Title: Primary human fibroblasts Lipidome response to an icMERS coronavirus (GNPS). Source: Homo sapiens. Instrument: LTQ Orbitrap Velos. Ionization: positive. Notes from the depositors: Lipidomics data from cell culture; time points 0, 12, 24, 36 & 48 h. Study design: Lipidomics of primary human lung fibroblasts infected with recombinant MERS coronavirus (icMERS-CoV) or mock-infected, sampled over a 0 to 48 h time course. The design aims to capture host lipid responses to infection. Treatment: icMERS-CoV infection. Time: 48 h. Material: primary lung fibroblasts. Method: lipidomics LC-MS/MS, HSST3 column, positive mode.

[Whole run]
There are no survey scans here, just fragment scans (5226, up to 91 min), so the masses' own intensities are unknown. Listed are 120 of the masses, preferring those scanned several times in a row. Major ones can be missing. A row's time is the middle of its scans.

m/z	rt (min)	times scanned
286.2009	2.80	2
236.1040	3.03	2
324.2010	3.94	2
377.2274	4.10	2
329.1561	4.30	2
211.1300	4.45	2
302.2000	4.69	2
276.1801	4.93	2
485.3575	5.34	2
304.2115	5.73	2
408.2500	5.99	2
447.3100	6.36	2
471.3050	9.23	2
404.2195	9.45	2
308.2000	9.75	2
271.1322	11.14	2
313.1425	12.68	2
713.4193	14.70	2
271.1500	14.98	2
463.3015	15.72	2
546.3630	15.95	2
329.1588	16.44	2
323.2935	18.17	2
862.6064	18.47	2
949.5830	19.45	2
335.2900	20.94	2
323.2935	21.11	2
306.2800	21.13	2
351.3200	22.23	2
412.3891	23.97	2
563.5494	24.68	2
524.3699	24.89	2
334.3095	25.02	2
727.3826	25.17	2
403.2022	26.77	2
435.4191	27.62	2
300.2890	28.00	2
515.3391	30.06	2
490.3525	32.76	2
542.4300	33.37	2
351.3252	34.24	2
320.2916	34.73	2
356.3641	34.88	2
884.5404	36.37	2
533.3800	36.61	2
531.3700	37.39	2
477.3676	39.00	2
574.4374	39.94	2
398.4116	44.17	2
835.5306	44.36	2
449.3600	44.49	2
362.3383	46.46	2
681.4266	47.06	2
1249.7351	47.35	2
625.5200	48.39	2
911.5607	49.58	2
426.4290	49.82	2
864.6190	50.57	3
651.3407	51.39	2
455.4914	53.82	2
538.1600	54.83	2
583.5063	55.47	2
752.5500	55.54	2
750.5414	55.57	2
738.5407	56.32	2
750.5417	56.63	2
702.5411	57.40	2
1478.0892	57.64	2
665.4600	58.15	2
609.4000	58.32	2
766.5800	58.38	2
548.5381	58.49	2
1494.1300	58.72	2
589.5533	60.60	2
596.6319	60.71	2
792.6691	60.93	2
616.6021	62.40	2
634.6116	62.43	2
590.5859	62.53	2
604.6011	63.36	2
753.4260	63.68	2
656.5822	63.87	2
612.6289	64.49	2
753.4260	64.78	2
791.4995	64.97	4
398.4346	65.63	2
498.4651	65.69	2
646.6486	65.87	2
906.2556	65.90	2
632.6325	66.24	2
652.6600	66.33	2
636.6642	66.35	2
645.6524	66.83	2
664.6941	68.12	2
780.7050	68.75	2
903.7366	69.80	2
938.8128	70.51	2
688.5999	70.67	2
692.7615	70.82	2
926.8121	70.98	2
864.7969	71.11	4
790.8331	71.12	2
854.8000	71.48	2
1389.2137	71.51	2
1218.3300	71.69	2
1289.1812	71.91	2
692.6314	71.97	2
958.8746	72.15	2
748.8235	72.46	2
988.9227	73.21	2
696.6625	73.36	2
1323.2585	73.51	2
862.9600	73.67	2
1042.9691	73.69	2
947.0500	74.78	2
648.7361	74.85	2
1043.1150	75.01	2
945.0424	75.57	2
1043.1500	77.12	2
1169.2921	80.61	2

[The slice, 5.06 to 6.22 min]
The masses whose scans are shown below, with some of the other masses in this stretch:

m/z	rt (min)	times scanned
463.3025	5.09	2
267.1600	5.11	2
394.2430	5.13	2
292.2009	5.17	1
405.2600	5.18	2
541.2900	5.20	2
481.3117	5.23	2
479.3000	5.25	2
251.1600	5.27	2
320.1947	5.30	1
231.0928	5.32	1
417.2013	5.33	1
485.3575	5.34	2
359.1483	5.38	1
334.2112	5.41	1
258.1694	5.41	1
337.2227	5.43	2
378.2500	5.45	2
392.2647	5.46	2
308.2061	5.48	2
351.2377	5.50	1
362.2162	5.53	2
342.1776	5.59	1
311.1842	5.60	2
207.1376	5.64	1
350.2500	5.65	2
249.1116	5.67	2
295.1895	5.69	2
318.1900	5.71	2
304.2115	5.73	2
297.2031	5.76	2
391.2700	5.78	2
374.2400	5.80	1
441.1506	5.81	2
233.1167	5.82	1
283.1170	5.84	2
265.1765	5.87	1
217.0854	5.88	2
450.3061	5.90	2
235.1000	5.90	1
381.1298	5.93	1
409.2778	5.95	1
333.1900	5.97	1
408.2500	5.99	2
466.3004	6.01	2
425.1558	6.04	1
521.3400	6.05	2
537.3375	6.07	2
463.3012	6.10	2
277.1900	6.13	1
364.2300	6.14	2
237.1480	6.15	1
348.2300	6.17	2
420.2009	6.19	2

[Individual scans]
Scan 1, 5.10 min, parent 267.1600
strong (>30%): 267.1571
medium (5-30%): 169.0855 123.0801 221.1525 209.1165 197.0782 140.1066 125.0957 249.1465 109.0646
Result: Ion C15H23O4+, likely [M+H]+ of C15H22O4; structure open. (p = 0.86).
Peaks:
109.0646 C7H9O+ loss of C8H14O3
123.0801 C8H11O+ loss of C7H12O3
125.0957 C8H13O+ loss of C7H10O3
169.0855 C9H13O3+ loss of C6H10O
209.1165 C12H17O3+ loss of C3H6O
221.1525 C14H21O2+ loss of CH2O2
267.1571 precursor

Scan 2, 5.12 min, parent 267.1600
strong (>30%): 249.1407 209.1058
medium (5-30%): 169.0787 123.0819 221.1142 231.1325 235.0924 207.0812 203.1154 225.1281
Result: The ion is C15H23O4+. A better scan would help confirm this. Much of the strong signal is not assigned to this ion.

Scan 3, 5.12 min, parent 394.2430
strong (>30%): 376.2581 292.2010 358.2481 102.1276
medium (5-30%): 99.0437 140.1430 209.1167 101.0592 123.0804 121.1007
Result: Low-mass fragments fit 140.1430 C9H18N+, 121.1007 C9H13+, 102.1276 C6H16N+. Formula: undetermined. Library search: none.

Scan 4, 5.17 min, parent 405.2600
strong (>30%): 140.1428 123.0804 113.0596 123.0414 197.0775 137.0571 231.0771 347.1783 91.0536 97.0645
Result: Low-mass fragments fit 140.1428 C9H18N+, 123.0804 C8H11O+, 91.0536 C7H7+. Formula: undetermined. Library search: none.

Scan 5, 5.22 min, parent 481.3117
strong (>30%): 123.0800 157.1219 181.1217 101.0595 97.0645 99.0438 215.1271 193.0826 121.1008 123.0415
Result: Low-mass fragments fit 121.1008 C9H13+. Formula: undetermined. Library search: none.

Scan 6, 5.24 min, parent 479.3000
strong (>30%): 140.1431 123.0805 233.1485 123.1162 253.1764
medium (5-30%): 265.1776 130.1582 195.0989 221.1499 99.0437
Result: Low-mass fragments fit 140.1431 C9H18N+, 130.1582 C8H20N+, 123.1162 C9H15+, 123.0805 C8H11O+. Formula: undetermined. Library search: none.

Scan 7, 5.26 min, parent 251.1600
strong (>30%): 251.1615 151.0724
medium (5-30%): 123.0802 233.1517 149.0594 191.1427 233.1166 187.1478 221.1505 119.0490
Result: Formula: undetermined. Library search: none.

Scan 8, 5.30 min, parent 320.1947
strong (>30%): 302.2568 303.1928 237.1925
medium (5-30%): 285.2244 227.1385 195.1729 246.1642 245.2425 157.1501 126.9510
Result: Formula: undetermined. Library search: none.

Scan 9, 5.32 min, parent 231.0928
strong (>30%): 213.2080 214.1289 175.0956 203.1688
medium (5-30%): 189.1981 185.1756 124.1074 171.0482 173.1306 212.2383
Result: Formula: undetermined. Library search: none.

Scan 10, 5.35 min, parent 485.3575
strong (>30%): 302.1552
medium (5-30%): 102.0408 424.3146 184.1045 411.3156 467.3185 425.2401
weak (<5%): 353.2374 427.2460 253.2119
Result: The ion is C26H49N2O6+. A better scan would help confirm this. Much of the strong signal is not assigned to this ion.

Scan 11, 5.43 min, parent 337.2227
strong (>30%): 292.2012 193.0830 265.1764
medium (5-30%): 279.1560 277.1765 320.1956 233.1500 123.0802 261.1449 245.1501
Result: Losses from the precursor: NH3 to 320.1956, CH3NO to 292.2012. Formula: undetermined. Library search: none.

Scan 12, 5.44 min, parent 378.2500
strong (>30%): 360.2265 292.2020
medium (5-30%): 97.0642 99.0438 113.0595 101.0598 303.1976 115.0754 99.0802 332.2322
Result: Low-mass fragments fit 115.0754 C6H11O2+, 101.0598 C5H9O2+. Formula: undetermined. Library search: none.

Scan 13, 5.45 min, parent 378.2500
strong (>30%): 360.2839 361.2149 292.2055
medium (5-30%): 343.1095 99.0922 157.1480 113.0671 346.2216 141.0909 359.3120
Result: Low-mass fragments fit 141.0909 C8H13O2+, 99.0922 C5H11N2+. Formula: undetermined. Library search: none.

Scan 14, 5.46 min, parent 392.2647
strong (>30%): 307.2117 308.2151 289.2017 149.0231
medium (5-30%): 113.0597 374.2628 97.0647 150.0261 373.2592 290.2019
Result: Low-mass fragments fit 113.0597 C6H9O2+. Formula: undetermined. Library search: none.

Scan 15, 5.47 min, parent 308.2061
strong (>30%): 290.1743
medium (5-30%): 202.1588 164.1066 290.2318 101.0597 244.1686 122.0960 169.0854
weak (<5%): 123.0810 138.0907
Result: Low-mass fragments fit 101.0597 C5H9O2+. Formula: undetermined. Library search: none.

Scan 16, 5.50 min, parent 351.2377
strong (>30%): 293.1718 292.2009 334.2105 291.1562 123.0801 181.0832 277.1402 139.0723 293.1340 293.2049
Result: Level 4: C18H30N4O3 | [M+H]+.
Peaks:
123.0801 C8H11O+
181.0832 C8H11N3O2+•
277.1402 C14H19N3O3+•
291.1562 C15H21N3O3+•
292.2009 C16H26N3O2+ loss of C2H5NO
293.1718 C15H23N3O3+•
334.2105 C18H28N3O3+ loss of NH3

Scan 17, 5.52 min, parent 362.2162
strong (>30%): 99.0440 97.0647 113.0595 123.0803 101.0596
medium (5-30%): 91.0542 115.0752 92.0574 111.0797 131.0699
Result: Ion C17H32NO7+, likely [M+NH4]+ of C17H28O7; structure open. (p = 0.79).
Peaks:
91.0542 C7H7+
97.0647 C6H9O+
99.0440 C5H7O2+
101.0596 C5H9O2+
111.0797 C7H11O+
113.0595 C6H9O2+
115.0752 C6H11O2+
123.0803 C8H11O+
131.0699 C6H11O3+

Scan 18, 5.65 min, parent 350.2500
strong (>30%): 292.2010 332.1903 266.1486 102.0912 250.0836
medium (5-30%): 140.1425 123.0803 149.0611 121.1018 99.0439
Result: Low-mass fragments fit 140.1425 C9H18N+, 121.1018 C9H13+. Formula: undetermined. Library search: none.

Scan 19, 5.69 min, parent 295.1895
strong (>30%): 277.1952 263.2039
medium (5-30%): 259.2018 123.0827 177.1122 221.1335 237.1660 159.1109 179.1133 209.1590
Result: Tentative composition C17H27O4+. A better scan would help confirm this. Much of the strong signal is not assigned to this ion.

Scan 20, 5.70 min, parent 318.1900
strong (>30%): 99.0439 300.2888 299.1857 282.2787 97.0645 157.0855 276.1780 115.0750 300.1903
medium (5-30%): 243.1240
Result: Formula: undetermined. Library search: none.

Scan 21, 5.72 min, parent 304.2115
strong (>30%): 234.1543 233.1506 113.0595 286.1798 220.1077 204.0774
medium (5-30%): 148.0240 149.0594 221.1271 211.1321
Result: Formula: undetermined. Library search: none.

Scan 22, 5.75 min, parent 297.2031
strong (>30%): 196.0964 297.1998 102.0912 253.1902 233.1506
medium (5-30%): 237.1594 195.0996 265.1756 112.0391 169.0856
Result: Formula: undetermined. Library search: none.

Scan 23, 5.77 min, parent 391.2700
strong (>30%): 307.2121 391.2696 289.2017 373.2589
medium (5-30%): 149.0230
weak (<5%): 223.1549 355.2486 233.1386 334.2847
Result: Ion C21H35N4O3+, likely [M+H]+ of C21H34N4O3; structure open. (p = 0.93).
Peaks:
149.0230 C8H5O3+
289.2017 C16H25N4O+ loss of C5H10O2
307.2121 C16H27N4O2+ loss of C5H8O
373.2589 C21H33N4O2+ loss of H2O
391.2696 precursor
Structure candidates for C21H34N4O3 [M+H]+, most likely first:
CCCCC(=O)Nc1cc(NC(=O)CCCC)c(NC(=O)CCCC)cc1N (in silico): 0.13
CC(C)(C)C(=O)Nc1cc(NC(=O)C(C)(C)C)c(NC(=O)C(C)(C)C)cc1N (in silico): 0.05
not listed: 0.82

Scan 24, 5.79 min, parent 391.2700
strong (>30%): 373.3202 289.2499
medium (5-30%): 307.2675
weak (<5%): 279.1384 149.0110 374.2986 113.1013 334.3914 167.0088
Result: The ion is C21H35N4O3+. A better scan would help confirm this. Much of the strong signal is not assigned to this ion.

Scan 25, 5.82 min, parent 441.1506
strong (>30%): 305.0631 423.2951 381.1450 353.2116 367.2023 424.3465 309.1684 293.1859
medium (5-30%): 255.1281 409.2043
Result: Tentative composition C22H26NaO8+. Much of the strong signal is not assigned to this ion.

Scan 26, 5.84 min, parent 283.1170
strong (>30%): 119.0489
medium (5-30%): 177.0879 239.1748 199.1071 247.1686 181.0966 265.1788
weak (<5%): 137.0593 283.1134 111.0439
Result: Ion C14H19O6+, likely [M+H]+ of C14H18O6; structure open. (p = 0.79).
Peaks:
119.0489 C8H7O+ loss of C6H12O5
137.0593 C8H9O2+ loss of C6H10O4

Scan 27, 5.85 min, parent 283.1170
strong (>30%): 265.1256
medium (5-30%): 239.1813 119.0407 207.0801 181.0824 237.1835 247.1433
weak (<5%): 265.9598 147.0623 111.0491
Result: Tentative composition C14H19O6+. A better scan would help confirm this. Much of the strong signal is not assigned to this ion.

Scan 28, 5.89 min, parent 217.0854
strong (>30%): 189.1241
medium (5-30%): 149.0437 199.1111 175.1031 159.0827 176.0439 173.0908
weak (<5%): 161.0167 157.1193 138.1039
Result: The ion is C13H13O3+. A better scan would help confirm this. Much of the strong signal is not assigned to this ion.

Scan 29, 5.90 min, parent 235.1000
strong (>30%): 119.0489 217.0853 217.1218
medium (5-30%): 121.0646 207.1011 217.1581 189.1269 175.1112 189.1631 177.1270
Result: Formula: undetermined. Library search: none.

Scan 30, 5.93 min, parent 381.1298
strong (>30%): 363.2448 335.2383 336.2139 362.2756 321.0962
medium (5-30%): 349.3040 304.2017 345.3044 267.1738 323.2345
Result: Tentative composition C20H22NaO6+. Much of the strong signal is not assigned to this ion.

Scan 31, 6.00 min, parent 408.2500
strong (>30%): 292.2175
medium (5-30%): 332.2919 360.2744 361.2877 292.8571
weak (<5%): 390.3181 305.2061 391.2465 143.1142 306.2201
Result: Ranked ion formulas (unconfirmed): C19H39NO6P+ 0.14. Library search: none.

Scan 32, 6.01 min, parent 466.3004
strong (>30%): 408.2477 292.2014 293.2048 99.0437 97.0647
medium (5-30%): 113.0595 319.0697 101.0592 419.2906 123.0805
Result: Low-mass fragments fit 123.0805 C8H11O+. Formula: undetermined. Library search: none.

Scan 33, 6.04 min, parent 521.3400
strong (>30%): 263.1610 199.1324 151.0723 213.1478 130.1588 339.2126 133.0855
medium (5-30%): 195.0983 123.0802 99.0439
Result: Low-mass fragments fit 130.1588 C8H20N+. Formula: undetermined. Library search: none.

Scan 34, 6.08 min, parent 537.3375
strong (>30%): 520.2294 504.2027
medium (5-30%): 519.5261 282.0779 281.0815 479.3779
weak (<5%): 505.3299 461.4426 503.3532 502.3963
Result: Likely siloxane background ion. A better scan would help confirm this. (p = 0.93)

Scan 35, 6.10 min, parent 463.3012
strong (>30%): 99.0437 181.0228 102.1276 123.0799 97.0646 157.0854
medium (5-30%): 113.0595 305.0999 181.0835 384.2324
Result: Tentative composition C25H44NaO6+. The call may need more than this one scan.

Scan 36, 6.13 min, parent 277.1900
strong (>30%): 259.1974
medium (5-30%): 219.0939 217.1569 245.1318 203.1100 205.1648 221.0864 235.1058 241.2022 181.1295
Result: Tentative composition C16H25N2O2+. A better scan would help confirm this. Much of the strong signal is not assigned to this ion.

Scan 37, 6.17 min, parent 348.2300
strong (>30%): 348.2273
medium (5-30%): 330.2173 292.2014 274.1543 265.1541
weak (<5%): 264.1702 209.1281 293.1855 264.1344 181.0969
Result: Ion C19H30N3O3+, likely [M+H]+ of C19H29N3O3; structure open. (p = 0.74).
Peaks:
181.0969 C9H13N2O2+ loss of C10H17NO
209.1281 C11H17N2O2+ loss of C8H13NO
264.1344 C13H18N3O3+ loss of C6H12
264.1702 C14H22N3O2+ loss of C5H8O
265.1541 C14H21N2O3+ loss of C5H9N
274.1543 C15H20N3O2+ loss of C4H10O
292.2014 C16H26N3O2+ loss of C3H4O
293.1855 C16H25N2O3+ loss of C3H5N
330.2173 C19H28N3O2+ loss of H2O
348.2273 precursor

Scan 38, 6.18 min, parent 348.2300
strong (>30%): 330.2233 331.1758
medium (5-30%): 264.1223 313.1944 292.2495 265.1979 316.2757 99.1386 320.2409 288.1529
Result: Tentative composition C24H30NO+.

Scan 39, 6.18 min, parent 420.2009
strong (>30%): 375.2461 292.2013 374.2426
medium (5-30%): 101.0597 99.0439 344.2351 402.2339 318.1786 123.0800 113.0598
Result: Low-mass fragments fit 113.0598 C6H9O2+, 101.0597 C5H9O2+. Formula: undetermined. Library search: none.

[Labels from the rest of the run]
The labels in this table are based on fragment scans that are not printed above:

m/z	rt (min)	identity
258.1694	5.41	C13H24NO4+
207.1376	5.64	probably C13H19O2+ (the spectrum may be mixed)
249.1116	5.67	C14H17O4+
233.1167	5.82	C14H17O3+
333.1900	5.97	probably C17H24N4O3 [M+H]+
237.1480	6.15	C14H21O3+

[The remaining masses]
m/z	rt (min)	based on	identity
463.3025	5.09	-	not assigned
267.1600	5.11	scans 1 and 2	probably C15H22O4 [M+H]+
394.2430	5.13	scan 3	not assigned
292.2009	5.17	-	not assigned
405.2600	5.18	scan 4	not assigned
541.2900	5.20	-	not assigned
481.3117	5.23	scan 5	not assigned
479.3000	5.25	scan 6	not assigned
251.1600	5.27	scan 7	not assigned
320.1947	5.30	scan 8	not assigned
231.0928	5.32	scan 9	not assigned
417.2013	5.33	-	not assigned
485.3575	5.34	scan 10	probably C26H49N2O6+ (the spectrum may be mixed)
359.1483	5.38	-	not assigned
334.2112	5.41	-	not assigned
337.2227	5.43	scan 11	not assigned
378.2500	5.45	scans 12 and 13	not assigned
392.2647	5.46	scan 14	not assigned
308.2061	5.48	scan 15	not assigned
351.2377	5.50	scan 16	probably C18H30N4O3 [M+H]+
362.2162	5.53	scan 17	probably C17H28O7 [M+NH4]+
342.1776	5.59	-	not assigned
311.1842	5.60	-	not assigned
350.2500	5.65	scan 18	not assigned
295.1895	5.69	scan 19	tentatively C17H27O4+ (the spectrum may be mixed)
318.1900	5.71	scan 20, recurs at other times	not assigned (perhaps background, or a peak's tail)
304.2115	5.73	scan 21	not assigned
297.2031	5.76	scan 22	not assigned
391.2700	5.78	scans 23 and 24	probably C21H34N4O3 [M+H]+
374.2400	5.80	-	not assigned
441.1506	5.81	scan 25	tentatively C22H26NaO8+ (the spectrum may be mixed)
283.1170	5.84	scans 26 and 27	probably C14H18O6 [M+H]+
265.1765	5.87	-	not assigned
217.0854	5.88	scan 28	probably C13H13O3+ (the spectrum may be mixed)
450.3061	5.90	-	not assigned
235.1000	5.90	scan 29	not assigned
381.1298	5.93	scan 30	tentatively C20H22NaO6+ (the spectrum may be mixed)
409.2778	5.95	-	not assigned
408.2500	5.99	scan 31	not assigned
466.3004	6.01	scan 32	not assigned
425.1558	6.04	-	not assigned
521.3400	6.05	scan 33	not assigned
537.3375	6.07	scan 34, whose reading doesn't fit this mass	not assigned
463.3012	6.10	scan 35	tentatively C25H44NaO6+
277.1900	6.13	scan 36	tentatively C16H25N2O2+ (the spectrum may be mixed)
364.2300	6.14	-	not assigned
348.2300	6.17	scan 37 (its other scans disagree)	probably C19H29N3O3 [M+H]+
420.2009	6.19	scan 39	not assigned